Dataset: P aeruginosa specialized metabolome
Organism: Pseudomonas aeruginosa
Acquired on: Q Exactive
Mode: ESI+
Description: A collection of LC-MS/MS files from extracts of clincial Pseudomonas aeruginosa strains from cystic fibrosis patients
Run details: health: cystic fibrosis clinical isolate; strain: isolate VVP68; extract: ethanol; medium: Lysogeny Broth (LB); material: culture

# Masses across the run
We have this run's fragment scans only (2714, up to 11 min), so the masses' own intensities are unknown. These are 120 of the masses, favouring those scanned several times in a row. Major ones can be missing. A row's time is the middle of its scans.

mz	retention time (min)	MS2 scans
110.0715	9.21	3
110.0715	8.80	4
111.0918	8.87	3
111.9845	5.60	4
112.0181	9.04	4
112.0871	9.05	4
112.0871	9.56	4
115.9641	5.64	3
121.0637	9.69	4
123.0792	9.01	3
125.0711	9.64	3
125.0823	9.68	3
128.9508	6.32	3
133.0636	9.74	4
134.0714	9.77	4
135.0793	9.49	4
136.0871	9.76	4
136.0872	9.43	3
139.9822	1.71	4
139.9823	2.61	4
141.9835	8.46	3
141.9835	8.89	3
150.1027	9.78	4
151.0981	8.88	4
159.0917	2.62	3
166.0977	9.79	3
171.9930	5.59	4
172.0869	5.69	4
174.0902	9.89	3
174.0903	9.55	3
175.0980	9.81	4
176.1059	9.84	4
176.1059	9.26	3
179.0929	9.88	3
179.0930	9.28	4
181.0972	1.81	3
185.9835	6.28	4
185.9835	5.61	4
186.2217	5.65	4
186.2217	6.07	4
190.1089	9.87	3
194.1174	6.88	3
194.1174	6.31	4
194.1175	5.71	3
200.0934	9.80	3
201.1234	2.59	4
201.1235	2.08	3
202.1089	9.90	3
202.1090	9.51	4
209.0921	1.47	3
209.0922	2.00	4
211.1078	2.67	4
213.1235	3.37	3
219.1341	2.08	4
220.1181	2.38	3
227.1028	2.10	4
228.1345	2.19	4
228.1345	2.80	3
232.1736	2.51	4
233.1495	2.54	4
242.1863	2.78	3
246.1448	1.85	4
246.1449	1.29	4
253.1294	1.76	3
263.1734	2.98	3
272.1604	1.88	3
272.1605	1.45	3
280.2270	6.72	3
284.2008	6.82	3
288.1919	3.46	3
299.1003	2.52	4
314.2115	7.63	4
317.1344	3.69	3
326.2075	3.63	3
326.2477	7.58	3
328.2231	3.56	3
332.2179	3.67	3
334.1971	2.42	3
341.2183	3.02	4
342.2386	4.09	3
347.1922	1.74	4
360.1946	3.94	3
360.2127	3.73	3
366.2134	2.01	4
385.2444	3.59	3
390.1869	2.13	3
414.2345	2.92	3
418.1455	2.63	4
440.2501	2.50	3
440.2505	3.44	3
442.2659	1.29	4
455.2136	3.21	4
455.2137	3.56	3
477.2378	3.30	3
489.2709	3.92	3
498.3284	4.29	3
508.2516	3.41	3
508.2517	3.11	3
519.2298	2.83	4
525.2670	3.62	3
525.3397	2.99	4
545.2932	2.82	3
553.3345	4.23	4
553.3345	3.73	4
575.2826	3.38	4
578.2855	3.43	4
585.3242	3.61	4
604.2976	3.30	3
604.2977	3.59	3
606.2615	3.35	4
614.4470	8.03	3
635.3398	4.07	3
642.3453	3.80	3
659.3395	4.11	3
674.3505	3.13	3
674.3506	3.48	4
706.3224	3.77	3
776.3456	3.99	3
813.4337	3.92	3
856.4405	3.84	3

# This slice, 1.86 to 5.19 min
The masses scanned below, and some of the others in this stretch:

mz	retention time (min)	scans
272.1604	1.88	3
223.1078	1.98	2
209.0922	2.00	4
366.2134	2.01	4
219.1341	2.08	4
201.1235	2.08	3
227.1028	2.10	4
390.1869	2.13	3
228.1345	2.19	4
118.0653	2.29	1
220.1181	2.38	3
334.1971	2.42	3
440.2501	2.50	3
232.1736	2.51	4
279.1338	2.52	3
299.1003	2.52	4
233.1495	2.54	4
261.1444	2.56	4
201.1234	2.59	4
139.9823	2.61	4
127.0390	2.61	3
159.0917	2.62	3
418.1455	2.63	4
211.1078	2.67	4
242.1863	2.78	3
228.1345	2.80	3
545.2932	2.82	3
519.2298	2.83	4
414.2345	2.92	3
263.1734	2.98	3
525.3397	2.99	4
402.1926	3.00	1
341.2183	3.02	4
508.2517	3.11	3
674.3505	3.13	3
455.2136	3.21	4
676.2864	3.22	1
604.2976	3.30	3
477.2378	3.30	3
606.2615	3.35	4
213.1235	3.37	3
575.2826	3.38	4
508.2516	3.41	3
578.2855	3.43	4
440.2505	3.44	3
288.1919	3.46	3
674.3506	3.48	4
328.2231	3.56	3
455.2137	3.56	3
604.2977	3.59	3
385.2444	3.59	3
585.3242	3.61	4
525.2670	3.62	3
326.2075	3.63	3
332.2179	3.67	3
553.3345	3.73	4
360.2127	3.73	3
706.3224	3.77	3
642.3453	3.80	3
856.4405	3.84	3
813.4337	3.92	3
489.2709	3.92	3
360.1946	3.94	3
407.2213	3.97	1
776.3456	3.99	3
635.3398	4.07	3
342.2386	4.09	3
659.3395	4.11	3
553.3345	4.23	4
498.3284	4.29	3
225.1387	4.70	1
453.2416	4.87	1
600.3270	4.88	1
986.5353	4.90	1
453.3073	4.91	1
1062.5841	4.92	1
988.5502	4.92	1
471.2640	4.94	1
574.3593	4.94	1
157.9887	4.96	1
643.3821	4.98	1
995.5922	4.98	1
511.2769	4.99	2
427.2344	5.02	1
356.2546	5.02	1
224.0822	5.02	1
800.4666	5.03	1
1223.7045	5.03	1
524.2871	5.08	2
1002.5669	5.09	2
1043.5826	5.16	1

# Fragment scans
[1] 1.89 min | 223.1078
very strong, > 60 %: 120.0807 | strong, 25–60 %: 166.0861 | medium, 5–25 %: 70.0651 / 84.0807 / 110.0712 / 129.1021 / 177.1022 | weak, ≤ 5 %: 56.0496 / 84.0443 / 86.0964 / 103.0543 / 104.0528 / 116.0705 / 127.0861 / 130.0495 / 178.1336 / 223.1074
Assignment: Likely Glycyl-phenylalanine, NCC(=O)NC(Cc1ccccc1)C(=O)O or a close isomer (C11H14N2O3, [M+H]+). Confidence 0.90. Class: Carboxylic acids and derivatives.
Peak assignments:
  m/z 70.0651 C4H8N+ loss of C7H7NO3
  m/z 84.0807 C5H10N+ loss of C6H5NO3
  m/z 120.0807 C8H10N+ loss of C3H5NO3
  m/z 166.0861 C9H12NO2+ loss of C2H3NO
  m/z 177.1022 C10H13N2O+ loss of CH2O2
  m/z 223.1074 precursor

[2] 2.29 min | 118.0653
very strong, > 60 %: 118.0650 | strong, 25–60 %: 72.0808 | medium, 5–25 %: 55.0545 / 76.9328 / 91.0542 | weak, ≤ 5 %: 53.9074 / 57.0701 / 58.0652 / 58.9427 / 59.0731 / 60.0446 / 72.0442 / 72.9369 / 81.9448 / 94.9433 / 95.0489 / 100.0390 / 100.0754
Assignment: The ion is C8H8N+.

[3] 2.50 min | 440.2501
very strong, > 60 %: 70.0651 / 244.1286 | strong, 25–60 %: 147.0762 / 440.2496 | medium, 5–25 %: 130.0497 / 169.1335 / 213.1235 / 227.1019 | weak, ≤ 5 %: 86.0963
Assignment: C20H34N5O6+; most likely C20H33N5O6 as [M+H]+. No structure assigned. Confidence 0.99. Class: Polypeptides.
Peak assignments:
  m/z 70.0651 C4H8N+
  m/z 130.0497 C5H8NO3+
  m/z 147.0762 C5H11N2O3+
  m/z 169.1335 C9H17N2O+
  m/z 213.1235 C10H17N2O3+
  m/z 227.1019 C10H15N2O4+
  m/z 244.1286 C10H18N3O4+ loss of C10H16N2O2
  m/z 440.2496 precursor
Ranked candidates for C20H33N5O6 [M+H]+:
  CC(C)C(NC(=O)C1CCCN1)C(=O)N1CCCC1C(=O)NC(CCC(N)=O)C(=O)O (in silico), p=0.22
  not listed, p=0.78

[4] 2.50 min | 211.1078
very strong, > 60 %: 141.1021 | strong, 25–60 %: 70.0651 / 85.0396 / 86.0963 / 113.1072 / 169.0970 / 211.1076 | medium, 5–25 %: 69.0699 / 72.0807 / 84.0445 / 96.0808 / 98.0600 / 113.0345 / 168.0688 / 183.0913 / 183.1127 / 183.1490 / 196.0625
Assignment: The ion is C10H15N2O3+. Confidence 0.99. Class: Carboxylic acids and derivatives.
Peak assignments:
  m/z 69.0699 C5H9+ loss of C5H6N2O3
  m/z 70.0651 C4H8N+ loss of C6H7NO3
  m/z 72.0807 C4H10N+ loss of C6H5NO3
  m/z 84.0445 C4H6NO+ loss of C6H9NO2
  m/z 85.0396 C3H5N2O+ loss of C7H10O2
  m/z 86.0963 C5H12N+ loss of C5H3NO3
  m/z 96.0808 C6H10N+ loss of C4H5NO3
  m/z 98.0600 C5H8NO+ loss of C5H7NO2
  m/z 113.0345 C4H5N2O2+ loss of C6H10O
  m/z 113.1072 C6H13N2+ loss of C4H2O3
  m/z 141.1021 C7H13N2O+ loss of C3H2O2
  m/z 169.0970 C8H13N2O2+ loss of C2H2O
  m/z 183.1127 C9H15N2O2+ loss of CO
  m/z 211.1076 precursor

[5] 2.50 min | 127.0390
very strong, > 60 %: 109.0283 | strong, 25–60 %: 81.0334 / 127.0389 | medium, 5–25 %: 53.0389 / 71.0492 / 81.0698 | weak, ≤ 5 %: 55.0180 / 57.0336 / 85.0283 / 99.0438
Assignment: The ion is C6H7O3+. Confidence 1.00. Class: Phenols.
Peak assignments:
  m/z 53.0389 C4H5+ loss of C2H2O3
  m/z 71.0492 C4H7O+ loss of C2O2
  m/z 81.0334 C5H5O+ loss of CH2O2
  m/z 109.0283 C6H5O2+ loss of H2O
  m/z 127.0389 precursor

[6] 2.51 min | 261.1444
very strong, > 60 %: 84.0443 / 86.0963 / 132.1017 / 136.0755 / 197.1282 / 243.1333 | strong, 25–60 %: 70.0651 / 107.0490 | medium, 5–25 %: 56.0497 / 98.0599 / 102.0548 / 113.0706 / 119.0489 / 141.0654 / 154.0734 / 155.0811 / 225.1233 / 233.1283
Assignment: C11H21N2O5+; most likely C11H20N2O5 as [M+H]+. No structure assigned. Confidence 0.94. Class: Carboxylic acids and derivatives.
Peak assignments:
  m/z 56.0497 C3H6N+
  m/z 70.0651 C4H8N+ loss of C7H13NO5
  m/z 84.0443 C4H6NO+ loss of C7H15NO4
  m/z 86.0963 C5H12N+ loss of C6H9NO5
  m/z 98.0599 C5H8NO+ loss of C6H13NO4
  m/z 102.0548 C4H8NO2+ loss of C7H13NO3
  m/z 107.0490 C7H7O+
  m/z 113.0706 C5H9N2O+ loss of C6H12O4
  m/z 119.0489 C8H7O+
  m/z 132.1017 C6H14NO2+ loss of C5H7NO3
  m/z 136.0755 C8H10NO+
  m/z 141.0654 C6H9N2O2+ loss of C5H12O3
  m/z 155.0811 C7H11N2O2+ loss of C4H10O3
  m/z 197.1282 C10H17N2O2+ loss of CH2O2 + H2O
  m/z 225.1233 C11H17N2O3+ loss of 2 H2O
  m/z 243.1333 C11H19N2O4+ loss of H2O
Ranked candidates for C11H20N2O5 [M+H]+:
  Glu-Leu, CC(C)CC(NC(=O)C(N)CCC(=O)O)C(=O)O, p=0.09
  glutamylisoleucine, CCC(C)C(NC(=O)C(N)CCC(=O)O)C(=O)O, p=0.09
  not listed, p=0.82

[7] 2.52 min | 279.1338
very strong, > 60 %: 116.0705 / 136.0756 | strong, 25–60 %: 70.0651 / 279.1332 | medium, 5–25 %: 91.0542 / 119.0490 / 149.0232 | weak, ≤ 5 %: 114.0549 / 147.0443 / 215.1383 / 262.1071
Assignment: Neutral formula C14H18N2O4 ([M+H]+); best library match tyrosyl-proline, SMILES NC(Cc1ccc(O)cc1)C(=O)N1CCCC1C(=O)O. (Organic acids and derivatives > Carboxylic acids and derivatives).
Peak assignments:
  m/z 70.0651 C4H8N+ pyrrolinium (proline/pyrrolidine immonium)
  m/z 91.0542 C7H7+ benzyl/tropylium
  m/z 114.0549 C5H8NO2+ (*N1CCCC1C(=O)O)
  m/z 116.0705 C5H10NO2+ (*N1CCCC1C(=O)O)
  m/z 119.0490 C8H7O+ loss of C6H12N2O3
  m/z 136.0756 C8H10NO+ tyrosine immonium
  m/z 147.0443 C9H7O2+ loss of C5H12N2O2
  m/z 262.1071 C14H16NO4+ loss of NH3
  m/z 279.1332 precursor

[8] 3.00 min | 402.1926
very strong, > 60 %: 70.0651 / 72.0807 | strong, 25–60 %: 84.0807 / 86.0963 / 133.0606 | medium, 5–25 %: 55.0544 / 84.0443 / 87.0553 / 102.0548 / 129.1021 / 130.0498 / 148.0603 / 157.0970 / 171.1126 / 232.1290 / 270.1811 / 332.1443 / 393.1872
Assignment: Low-mass fragments fit 171.1126 C8H15N2O2+, 157.0970 C7H13N2O2+, 148.0603 C5H10NO4+, 130.0498 C5H8NO3+, 129.1021 C6H13N2O+, 102.0548 C4H8NO2+, 87.0553 C3H7N2O+, 86.0963 C5H12N+, 84.0807 C5H10N+, 84.0443 C4H6NO+, 72.0807 C4H10N+, 70.0651 C4H8N+, 55.0544 C4H7+. No formula scored well. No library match.

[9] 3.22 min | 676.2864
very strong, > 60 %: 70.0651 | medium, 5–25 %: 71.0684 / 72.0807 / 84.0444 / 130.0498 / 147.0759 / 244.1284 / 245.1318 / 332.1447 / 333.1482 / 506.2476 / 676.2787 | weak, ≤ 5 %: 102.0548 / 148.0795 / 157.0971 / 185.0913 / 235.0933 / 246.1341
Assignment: C27H43N6O14+; most likely C27H42N6O14 as [M+H]+. No structure assigned. The selected precursor is its M+1 isotope peak. Confidence 0.72.

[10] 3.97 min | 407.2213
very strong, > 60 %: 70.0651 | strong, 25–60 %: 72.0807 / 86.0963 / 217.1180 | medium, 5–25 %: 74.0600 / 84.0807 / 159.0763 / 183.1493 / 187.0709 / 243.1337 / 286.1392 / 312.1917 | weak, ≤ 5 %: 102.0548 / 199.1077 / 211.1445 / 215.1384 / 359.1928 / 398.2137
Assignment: Formula candidates: C18H35N2O6S+ 0.53. Top candidate: [M+H]+ of C18H34N2O6S. Assuming C18H35N2O6S+: assigned ions: 243.1337 C11H19N2O4+, 217.1180 C9H17N2O4+, 215.1384 C10H19N2O3+, 211.1445 C11H19N2O2+, 187.0709 C7H11N2O4+, 183.1493 C10H19N2O+, 159.0763 C6H11N2O3+, 86.0963 C5H12N+, 84.0807 C5H10N+, 74.0600 C3H8NO+, 72.0807 C4H10N+, 70.0651 C4H8N+. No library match.

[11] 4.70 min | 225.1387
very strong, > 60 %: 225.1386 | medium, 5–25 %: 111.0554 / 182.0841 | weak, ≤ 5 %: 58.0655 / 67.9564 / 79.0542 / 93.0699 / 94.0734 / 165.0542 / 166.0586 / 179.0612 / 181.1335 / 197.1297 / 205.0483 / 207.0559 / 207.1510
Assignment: Low-mass fragments fit 93.0699 C7H9+, 79.0542 C6H7+, 58.0655 C3H8N+. No formula scored well. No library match.

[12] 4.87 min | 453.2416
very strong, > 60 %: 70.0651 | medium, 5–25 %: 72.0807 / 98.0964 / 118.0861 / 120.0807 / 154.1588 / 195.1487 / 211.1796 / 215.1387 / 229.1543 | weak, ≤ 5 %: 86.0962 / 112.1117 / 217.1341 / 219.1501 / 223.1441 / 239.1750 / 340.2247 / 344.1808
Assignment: Low-mass fragments fit 154.1588 C10H20N+, 120.0807 C8H10N+, 118.0861 C5H12NO2+, 98.0964 C6H12N+, 72.0807 C4H10N+, 70.0651 C4H8N+. Formula candidates: C23H37N2O5S+ 0.37. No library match.

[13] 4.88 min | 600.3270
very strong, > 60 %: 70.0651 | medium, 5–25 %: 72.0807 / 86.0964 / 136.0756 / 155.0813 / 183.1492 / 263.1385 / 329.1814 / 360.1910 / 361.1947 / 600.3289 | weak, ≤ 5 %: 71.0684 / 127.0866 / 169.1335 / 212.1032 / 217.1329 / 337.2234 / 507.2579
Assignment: Low-mass fragments fit 155.0813 C7H11N2O2+, 136.0756 C8H10NO+, 86.0964 C5H12N+, 72.0807 C4H10N+, 70.0651 C4H8N+. No formula scored well. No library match.

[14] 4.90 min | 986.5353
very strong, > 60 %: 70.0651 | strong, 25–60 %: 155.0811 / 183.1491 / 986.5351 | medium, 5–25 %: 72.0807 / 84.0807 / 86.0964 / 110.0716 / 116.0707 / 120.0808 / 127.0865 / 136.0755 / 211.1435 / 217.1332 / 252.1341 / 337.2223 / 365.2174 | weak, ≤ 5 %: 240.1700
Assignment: Tentatively CCC(C)C(NC(=O)C1CCCN1C(=O)CNC(=O)C1CCCN1C(=O)C(Cc1ccccc1)NC(=O)C1CCCN1C(=O)C(Cc1ccc(O)cc1)NC(=O)C(N)C(C)C)C(=O)N1CCCC1C(=O)O or a related isomer (C51H71N9O11, [M+H]+). Confidence 0.52.
Peak assignments:
  m/z 70.0651 C4H8N+
  m/z 72.0807 C4H10N+
  m/z 84.0807 C5H10N+
  m/z 86.0964 C5H12N+
  m/z 110.0716 C5H8N3+
  m/z 116.0707 C5H10NO2+
  m/z 120.0808 C8H10N+
  m/z 127.0865 C6H11N2O+
  m/z 136.0755 C8H10NO+
  m/z 155.0811 C7H11N2O2+
  m/z 183.1491 C10H19N2O+
  m/z 211.1435 C11H19N2O2+
  m/z 217.1332 C13H17N2O+
  m/z 240.1700 C12H22N3O2+
  m/z 252.1341 C12H18N3O3+
  m/z 986.5351 precursor
Ranked candidates for C51H71N9O11 [M+H]+:
  CCC(C)C(NC(=O)C1CCCN1C(=O)CNC(=O)C1CCCN1C(=O)C(Cc1ccccc1)NC(=O)C1CCCN1C(=O)C(Cc1ccc(O)cc1)NC(=O)C(N)C(C)C)C(=O)N1CCCC1C(=O)O, p=0.35
  not listed, p=0.65

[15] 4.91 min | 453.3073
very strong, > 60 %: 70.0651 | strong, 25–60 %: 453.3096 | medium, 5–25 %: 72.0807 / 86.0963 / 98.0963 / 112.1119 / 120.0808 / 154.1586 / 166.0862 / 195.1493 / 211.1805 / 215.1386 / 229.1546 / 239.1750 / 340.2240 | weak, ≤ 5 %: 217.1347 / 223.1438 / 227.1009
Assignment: C23H41N4O5+; most likely C23H40N4O5 as [M+H]+. No structure assigned. This scan alone may not settle the call. Confidence 0.88.
Peak assignments:
  m/z 70.0651 C4H8N+
  m/z 72.0807 C4H10N+
  m/z 86.0963 C5H12N+
  m/z 98.0963 C6H12N+
  m/z 112.1119 C7H14N+
  m/z 120.0808 C8H10N+
  m/z 154.1586 C10H20N+
  m/z 166.0862 C9H12NO2+
  m/z 195.1493 C11H19N2O+
  m/z 211.1805 C12H23N2O+
  m/z 215.1386 C10H19N2O3+
  m/z 223.1438 C12H19N2O2+
  m/z 229.1546 C11H21N2O3+
  m/z 239.1750 C13H23N2O2+
  m/z 453.3096 precursor

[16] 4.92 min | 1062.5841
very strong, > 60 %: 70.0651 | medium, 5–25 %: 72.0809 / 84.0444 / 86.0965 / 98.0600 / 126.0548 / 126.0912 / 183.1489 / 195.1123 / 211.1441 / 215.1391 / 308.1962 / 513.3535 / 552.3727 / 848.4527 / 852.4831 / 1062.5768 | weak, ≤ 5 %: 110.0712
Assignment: Low-mass fragments fit 126.0912 C7H12NO+, 126.0548 C6H8NO2+, 98.0600 C5H8NO+, 86.0965 C5H12N+, 84.0444 C4H6NO+, 72.0809 C4H10N+, 70.0651 C4H8N+. No formula scored well. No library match.

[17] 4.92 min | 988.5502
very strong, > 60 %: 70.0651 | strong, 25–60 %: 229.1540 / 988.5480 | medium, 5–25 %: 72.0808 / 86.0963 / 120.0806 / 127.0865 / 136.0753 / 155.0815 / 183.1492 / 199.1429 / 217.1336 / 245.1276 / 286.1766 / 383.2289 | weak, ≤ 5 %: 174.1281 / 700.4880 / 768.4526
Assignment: C51H74N9O11+; most likely C51H73N9O11 as [M+H]+. No structure assigned. Confidence 0.89. Class: Carboxylic acids and derivatives.
Peak assignments:
  m/z 70.0651 C4H8N+
  m/z 72.0808 C4H10N+
  m/z 86.0963 C5H12N+
  m/z 120.0806 C8H10N+
  m/z 127.0865 C6H11N2O+
  m/z 136.0753 C8H10NO+
  m/z 155.0815 C7H11N2O2+
  m/z 174.1281 C12H16N+
  m/z 183.1492 C10H19N2O+
  m/z 217.1336 C13H17N2O+
  m/z 229.1540 C11H21N2O3+
  m/z 245.1276 C14H17N2O2+
  m/z 988.5480 precursor

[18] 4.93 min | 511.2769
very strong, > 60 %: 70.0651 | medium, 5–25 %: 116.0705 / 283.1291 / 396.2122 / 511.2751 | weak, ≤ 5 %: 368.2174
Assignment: Low-mass fragments fit 116.0705 C5H10NO2+, 70.0651 C4H8N+. Formula candidates: C24H39N4O8+ 0.23. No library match.

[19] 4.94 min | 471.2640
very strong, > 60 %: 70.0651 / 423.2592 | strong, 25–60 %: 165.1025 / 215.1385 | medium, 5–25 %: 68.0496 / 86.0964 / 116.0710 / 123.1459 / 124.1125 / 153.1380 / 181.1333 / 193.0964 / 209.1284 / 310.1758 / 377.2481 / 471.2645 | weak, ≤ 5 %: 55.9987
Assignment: Losses from the precursor: CH4S to 423.2592. Low-mass fragments fit 165.1025 C9H13N2O+, 86.0964 C5H12N+, 70.0651 C4H8N+, 68.0496 C4H6N+. Formula candidates: C22H39N4O5S+ 0.25. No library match.

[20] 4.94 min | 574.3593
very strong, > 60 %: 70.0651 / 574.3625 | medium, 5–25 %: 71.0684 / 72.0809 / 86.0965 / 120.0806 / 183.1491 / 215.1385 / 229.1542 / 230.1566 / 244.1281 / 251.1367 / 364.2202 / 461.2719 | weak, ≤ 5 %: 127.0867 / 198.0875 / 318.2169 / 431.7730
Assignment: Low-mass fragments fit 120.0806 C8H10N+, 86.0965 C5H12N+, 72.0809 C4H10N+, 70.0651 C4H8N+. No formula scored well. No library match.

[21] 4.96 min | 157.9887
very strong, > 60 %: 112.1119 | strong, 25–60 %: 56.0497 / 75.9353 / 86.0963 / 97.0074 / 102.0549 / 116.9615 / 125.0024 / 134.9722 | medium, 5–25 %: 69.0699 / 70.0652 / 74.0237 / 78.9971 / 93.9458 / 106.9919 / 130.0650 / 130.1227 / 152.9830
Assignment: No formula scored well. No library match.

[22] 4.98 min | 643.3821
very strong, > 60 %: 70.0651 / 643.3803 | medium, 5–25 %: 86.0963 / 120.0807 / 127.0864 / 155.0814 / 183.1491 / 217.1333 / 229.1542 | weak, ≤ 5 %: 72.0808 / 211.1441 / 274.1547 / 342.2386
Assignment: Tentatively CCC(C)C(NC(=O)C1CCCN1C(=O)C(Cc1ccccc1)NC(=O)C1CCCN1C(=O)CN)C(=O)NC(CC(C)C)C(=O)O or a related isomer (C33H50N6O7, [M+H]+). Confidence 0.51. Class: Polypeptides.
Peak assignments:
  m/z 70.0651 C4H8N+
  m/z 86.0963 C5H12N+
  m/z 120.0807 C8H10N+
  m/z 127.0864 C6H11N2O+
  m/z 155.0814 C7H11N2O2+
  m/z 183.1491 C10H19N2O+
  m/z 217.1333 C13H17N2O+
  m/z 229.1542 C11H21N2O3+
  m/z 643.3803 precursor
Ranked candidates for C33H50N6O7 [M+H]+:
  CCC(C)C(NC(=O)C1CCCN1C(=O)C(Cc1ccccc1)NC(=O)C1CCCN1C(=O)CN)C(=O)NC(CC(C)C)C(=O)O, p=0.19
  CCC(C)C(NC(=O)C(NC(=O)C1CCCN1C(=O)C(Cc1ccccc1)NC(=O)C1CCCN1C(=O)CN)C(C)CC)C(=O)O, p=0.12
  not listed, p=0.69

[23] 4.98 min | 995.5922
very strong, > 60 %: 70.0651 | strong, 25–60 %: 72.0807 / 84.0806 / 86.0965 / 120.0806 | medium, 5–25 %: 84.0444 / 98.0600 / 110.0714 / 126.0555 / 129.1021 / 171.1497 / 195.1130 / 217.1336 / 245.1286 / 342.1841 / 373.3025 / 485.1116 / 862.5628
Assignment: Tentatively CC(C)CC(NC(=O)C(Cc1ccccc1)NC(=O)C1CCCN1C(=O)C1CCCN1C(=O)C(NC(=O)C(NC(=O)C(NC(=O)C1CCCN1)C(C)C)C(C)C)C(C)C)C(=O)NC(CCC(N)=O)C(=O)O or a related isomer (C50H78N10O11, [M+H]+). Confidence 0.50.
Peak assignments:
  m/z 70.0651 C4H8N+
  m/z 72.0807 C4H10N+
  m/z 84.0444 C4H6NO+
  m/z 84.0806 C5H10N+
  m/z 86.0965 C5H12N+
  m/z 98.0600 C5H8NO+
  m/z 110.0714 C5H8N3+
  m/z 120.0806 C8H10N+
  m/z 126.0555 C6H8NO2+
  m/z 129.1021 C6H13N2O+
  m/z 171.1497 C9H19N2O+
  m/z 195.1130 C10H15N2O2+
  m/z 217.1336 C13H17N2O+
  m/z 245.1286 C14H17N2O2+
  m/z 373.3025 C16H37N8O2+
  m/z 862.5628 C44H76N7O10+ loss of C6H3N3O

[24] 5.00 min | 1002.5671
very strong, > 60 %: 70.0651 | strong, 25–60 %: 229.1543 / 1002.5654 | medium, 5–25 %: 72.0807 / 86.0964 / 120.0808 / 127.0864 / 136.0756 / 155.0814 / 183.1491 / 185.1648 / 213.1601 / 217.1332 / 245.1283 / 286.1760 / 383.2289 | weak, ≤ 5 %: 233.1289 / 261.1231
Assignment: Ion formula probably C52H76N9O11+. Confidence 0.78.
Peak assignments:
  m/z 70.0651 C4H8N+
  m/z 72.0807 C4H10N+
  m/z 86.0964 C5H12N+
  m/z 120.0808 C8H10N+
  m/z 127.0864 C6H11N2O+
  m/z 136.0756 C8H10NO+
  m/z 155.0814 C7H11N2O2+
  m/z 183.1491 C10H19N2O+
  m/z 185.1648 C10H21N2O+
  m/z 213.1601 C11H21N2O2+
  m/z 217.1332 C13H17N2O+
  m/z 229.1543 C11H21N2O3+
  m/z 245.1283 C14H17N2O2+
  m/z 286.1760 C13H24N3O4+
  m/z 1002.5654 precursor

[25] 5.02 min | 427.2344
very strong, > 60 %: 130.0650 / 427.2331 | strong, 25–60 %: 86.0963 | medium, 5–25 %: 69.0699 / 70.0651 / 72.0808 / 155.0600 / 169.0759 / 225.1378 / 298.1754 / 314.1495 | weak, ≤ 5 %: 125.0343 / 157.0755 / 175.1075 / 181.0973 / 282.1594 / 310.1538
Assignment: Ion formula probably C23H31N4O4+. Confidence 0.51.
Peak assignments:
  m/z 69.0699 C5H9+
  m/z 70.0651 C4H8N+
  m/z 72.0808 C4H10N+
  m/z 86.0963 C5H12N+
  m/z 130.0650 C9H8N+
  m/z 155.0600 C10H7N2+
  m/z 169.0759 C11H9N2+
  m/z 225.1378 C15H17N2+
  m/z 282.1594 C17H20N3O+ loss of C6H11NO3
  m/z 298.1754 C14H24N3O4+ loss of C9H7N
  m/z 314.1495 C17H20N3O3+ loss of C6H11NO
  m/z 427.2331 precursor

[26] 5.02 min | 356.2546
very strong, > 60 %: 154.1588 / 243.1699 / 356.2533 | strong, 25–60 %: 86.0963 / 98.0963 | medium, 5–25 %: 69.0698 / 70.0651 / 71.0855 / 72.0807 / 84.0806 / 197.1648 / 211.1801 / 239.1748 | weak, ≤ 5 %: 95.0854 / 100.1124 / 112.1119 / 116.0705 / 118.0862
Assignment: C18H34N3O4+; most likely C18H33N3O4 as [M+H]+. No structure assigned. Confidence 0.80. Class: Carboxylic acids and derivatives.
Peak assignments:
  m/z 69.0698 C5H9+
  m/z 70.0651 C4H8N+
  m/z 71.0855 C5H11+
  m/z 72.0807 C4H10N+
  m/z 84.0806 C5H10N+
  m/z 86.0963 C5H12N+
  m/z 95.0854 C7H11+
  m/z 98.0963 C6H12N+
  m/z 116.0705 C5H10NO2+
  m/z 154.1588 C10H20N+
  m/z 197.1648 C11H21N2O+ loss of C7H13NO3
  m/z 211.1801 C12H23N2O+ loss of C6H11NO3
  m/z 239.1748 C13H23N2O2+ loss of C5H11NO2
  m/z 243.1699 C12H23N2O3+ loss of C6H11NO
  m/z 356.2533 precursor

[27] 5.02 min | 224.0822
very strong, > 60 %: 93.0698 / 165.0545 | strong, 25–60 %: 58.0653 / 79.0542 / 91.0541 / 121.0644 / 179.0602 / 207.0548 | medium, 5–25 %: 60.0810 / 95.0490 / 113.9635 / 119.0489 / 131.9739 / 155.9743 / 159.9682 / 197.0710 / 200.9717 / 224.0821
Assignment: The ion is C13H10N3O+.

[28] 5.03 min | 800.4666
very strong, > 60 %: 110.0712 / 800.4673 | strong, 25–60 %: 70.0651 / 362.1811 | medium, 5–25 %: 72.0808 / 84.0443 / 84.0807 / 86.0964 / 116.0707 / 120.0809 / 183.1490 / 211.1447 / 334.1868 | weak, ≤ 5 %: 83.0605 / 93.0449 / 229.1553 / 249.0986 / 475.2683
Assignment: Low-mass fragments fit 120.0809 C8H10N+, 116.0707 C5H10NO2+, 110.0712 C5H8N3+, 86.0964 C5H12N+, 84.0807 C5H10N+, 84.0443 C4H6NO+, 72.0808 C4H10N+, 70.0651 C4H8N+. No formula scored well. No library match.

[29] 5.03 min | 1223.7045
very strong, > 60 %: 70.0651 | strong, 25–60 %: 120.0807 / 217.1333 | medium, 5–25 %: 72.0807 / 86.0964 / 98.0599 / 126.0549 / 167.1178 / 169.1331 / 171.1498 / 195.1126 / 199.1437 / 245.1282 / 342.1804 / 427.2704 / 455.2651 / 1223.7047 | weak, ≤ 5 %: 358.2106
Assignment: Ion formula probably C60H95N12O15+. Confidence 0.53.
Peak assignments:
  m/z 70.0651 C4H8N+
  m/z 72.0807 C4H10N+
  m/z 86.0964 C5H12N+
  m/z 98.0599 C5H8NO+
  m/z 120.0807 C8H10N+
  m/z 126.0549 C6H8NO2+
  m/z 167.1178 C9H15N2O+
  m/z 169.1331 C9H17N2O+
  m/z 171.1498 C9H19N2O+
  m/z 195.1126 C10H15N2O2+
  m/z 199.1437 C10H19N2O2+
  m/z 217.1333 C13H17N2O+
  m/z 245.1282 C14H17N2O2+
  m/z 342.1804 C19H24N3O3+
  m/z 427.2704 C24H35N4O3+
  m/z 1223.7047 precursor

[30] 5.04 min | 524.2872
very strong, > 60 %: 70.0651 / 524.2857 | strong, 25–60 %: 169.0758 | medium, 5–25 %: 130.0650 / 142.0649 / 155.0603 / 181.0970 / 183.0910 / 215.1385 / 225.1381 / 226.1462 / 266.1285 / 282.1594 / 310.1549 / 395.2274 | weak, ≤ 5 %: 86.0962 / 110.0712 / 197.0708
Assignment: Low-mass fragments fit 142.0649 C10H8N+, 130.0650 C9H8N+, 110.0712 C5H8N3+, 86.0962 C5H12N+, 70.0651 C4H8N+. Formula candidates: C28H38N5O5+ 0.13. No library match.

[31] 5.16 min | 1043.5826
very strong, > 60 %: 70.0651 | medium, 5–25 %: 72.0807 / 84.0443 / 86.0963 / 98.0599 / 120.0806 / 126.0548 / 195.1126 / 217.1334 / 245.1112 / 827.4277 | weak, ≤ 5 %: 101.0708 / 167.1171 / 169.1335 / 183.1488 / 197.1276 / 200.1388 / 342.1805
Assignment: Low-mass fragments fit 126.0548 C6H8NO2+, 120.0806 C8H10N+, 98.0599 C5H8NO+, 86.0963 C5H12N+, 84.0443 C4H6NO+, 72.0807 C4H10N+, 70.0651 C4H8N+. No formula scored well. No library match.

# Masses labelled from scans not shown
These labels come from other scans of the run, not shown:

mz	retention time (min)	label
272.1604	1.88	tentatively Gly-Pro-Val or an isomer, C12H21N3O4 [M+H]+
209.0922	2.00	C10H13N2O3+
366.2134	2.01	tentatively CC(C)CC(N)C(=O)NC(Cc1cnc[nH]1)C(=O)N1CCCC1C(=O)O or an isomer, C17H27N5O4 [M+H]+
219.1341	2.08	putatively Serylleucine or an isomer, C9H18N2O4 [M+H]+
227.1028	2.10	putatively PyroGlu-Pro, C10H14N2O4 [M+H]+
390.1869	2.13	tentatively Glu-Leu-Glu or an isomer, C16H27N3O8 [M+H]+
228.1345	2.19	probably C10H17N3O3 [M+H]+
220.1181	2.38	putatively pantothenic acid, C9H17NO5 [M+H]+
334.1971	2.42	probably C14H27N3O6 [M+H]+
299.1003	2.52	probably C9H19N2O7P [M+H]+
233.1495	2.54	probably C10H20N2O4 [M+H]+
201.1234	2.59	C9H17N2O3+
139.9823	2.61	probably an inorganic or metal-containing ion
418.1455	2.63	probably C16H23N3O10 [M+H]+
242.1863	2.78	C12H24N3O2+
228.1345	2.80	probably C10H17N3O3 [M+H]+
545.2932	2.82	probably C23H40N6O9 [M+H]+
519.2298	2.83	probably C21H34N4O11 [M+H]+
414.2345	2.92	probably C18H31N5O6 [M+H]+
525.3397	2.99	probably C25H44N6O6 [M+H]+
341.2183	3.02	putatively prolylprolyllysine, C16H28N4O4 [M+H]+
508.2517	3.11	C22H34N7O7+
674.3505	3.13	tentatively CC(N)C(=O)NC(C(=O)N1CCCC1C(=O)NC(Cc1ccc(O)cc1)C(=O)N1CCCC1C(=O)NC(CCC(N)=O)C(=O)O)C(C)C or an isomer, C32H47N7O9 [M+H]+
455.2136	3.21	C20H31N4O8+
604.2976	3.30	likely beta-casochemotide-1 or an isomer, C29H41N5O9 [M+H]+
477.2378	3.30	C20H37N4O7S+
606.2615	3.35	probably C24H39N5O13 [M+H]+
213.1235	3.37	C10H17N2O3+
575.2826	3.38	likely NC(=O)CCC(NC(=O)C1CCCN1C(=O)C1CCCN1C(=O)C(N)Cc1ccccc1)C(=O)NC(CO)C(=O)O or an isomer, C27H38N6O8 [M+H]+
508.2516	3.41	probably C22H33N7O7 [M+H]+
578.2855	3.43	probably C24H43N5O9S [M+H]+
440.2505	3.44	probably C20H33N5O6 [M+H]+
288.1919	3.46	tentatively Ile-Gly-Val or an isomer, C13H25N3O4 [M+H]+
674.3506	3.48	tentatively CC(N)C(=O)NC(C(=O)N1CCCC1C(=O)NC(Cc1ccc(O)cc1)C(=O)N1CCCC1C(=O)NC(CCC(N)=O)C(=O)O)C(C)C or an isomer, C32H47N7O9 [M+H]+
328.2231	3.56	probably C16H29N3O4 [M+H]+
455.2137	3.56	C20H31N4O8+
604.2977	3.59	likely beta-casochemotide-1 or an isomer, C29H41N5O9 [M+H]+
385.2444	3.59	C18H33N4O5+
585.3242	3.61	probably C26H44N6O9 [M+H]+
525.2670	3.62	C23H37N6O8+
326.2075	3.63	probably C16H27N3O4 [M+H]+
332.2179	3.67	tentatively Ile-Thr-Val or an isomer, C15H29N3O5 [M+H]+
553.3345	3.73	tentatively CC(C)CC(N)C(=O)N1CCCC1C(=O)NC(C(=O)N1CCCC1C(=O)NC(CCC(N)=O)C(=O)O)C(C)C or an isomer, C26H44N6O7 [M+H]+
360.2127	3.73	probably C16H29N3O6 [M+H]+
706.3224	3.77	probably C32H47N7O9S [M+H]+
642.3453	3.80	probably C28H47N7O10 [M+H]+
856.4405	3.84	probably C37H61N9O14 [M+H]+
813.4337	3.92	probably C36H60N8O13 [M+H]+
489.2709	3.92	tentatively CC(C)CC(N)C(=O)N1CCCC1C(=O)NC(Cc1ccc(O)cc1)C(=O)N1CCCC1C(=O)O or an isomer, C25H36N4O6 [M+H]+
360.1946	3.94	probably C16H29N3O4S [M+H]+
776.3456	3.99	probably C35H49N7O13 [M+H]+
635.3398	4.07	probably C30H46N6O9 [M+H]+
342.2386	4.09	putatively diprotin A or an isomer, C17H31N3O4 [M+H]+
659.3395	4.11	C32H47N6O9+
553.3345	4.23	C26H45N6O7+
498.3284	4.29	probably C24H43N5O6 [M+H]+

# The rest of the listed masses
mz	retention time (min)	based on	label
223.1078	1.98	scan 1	likely Glycyl-phenylalanine or an isomer, C11H14N2O3 [M+H]+
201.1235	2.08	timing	probably [M+H-H2O]+ of the molecule that gives 219.1341 (putatively Serylleucine or an isomer)
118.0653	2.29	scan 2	probably C8H8N+
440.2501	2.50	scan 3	probably C20H33N5O6 [M+H]+
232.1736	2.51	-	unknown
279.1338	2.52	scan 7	putatively tyrosyl-proline, C14H18N2O4 [M+H]+
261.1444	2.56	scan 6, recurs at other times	probably C11H20N2O5 [M+H]+ (perhaps background, or a peak's tail)
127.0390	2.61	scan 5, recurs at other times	C6H7O3+ (perhaps background, or a peak's tail)
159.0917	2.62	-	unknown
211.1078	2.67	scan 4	C10H15N2O3+
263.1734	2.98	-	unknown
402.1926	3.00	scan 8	unknown
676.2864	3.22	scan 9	perhaps an isotope peak of C27H43N6O14+
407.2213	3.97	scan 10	unknown
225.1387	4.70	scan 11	unknown
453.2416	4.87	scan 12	unknown
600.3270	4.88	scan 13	unknown
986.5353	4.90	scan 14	tentatively CCC(C)C(NC(=O)C1CCCN1C(=O)CNC(=O)C1CCCN1C(=O)C(Cc1ccccc1)NC(=O)C1CCCN1C(=O)C(Cc1ccc(O)cc1)NC(=O)C(N)C(C)C)C(=O)N1CCCC1C(=O)O or an isomer, C51H71N9O11 [M+H]+
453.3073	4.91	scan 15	probably C23H40N4O5 [M+H]+
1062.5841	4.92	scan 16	unknown
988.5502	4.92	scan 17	probably C51H73N9O11 [M+H]+
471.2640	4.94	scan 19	unknown
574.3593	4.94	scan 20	unknown
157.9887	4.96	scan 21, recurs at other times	unknown (perhaps background, or a peak's tail)
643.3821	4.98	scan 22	tentatively CCC(C)C(NC(=O)C1CCCN1C(=O)C(Cc1ccccc1)NC(=O)C1CCCN1C(=O)CN)C(=O)NC(CC(C)C)C(=O)O or an isomer, C33H50N6O7 [M+H]+
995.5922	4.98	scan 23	tentatively CC(C)CC(NC(=O)C(Cc1ccccc1)NC(=O)C1CCCN1C(=O)C1CCCN1C(=O)C(NC(=O)C(NC(=O)C(NC(=O)C1CCCN1)C(C)C)C(C)C)C(C)C)C(=O)NC(CCC(N)=O)C(=O)O or an isomer, C50H78N10O11 [M+H]+
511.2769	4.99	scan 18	unknown
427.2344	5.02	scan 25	tentatively C23H31N4O4+
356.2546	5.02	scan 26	probably C18H33N3O4 [M+H]+
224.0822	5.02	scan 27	probably C13H10N3O+
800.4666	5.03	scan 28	unknown
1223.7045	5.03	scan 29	tentatively C60H95N12O15+
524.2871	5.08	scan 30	unknown
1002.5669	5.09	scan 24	tentatively C52H76N9O11+
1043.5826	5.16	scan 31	unknown

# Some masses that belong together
- At 2.08 min, 2 masses probably come from one molecule, putatively Serylleucine or an isomer (C9H18N2O4): 219.1341 [M+H]+ and 201.1235 [M+H-H2O]+.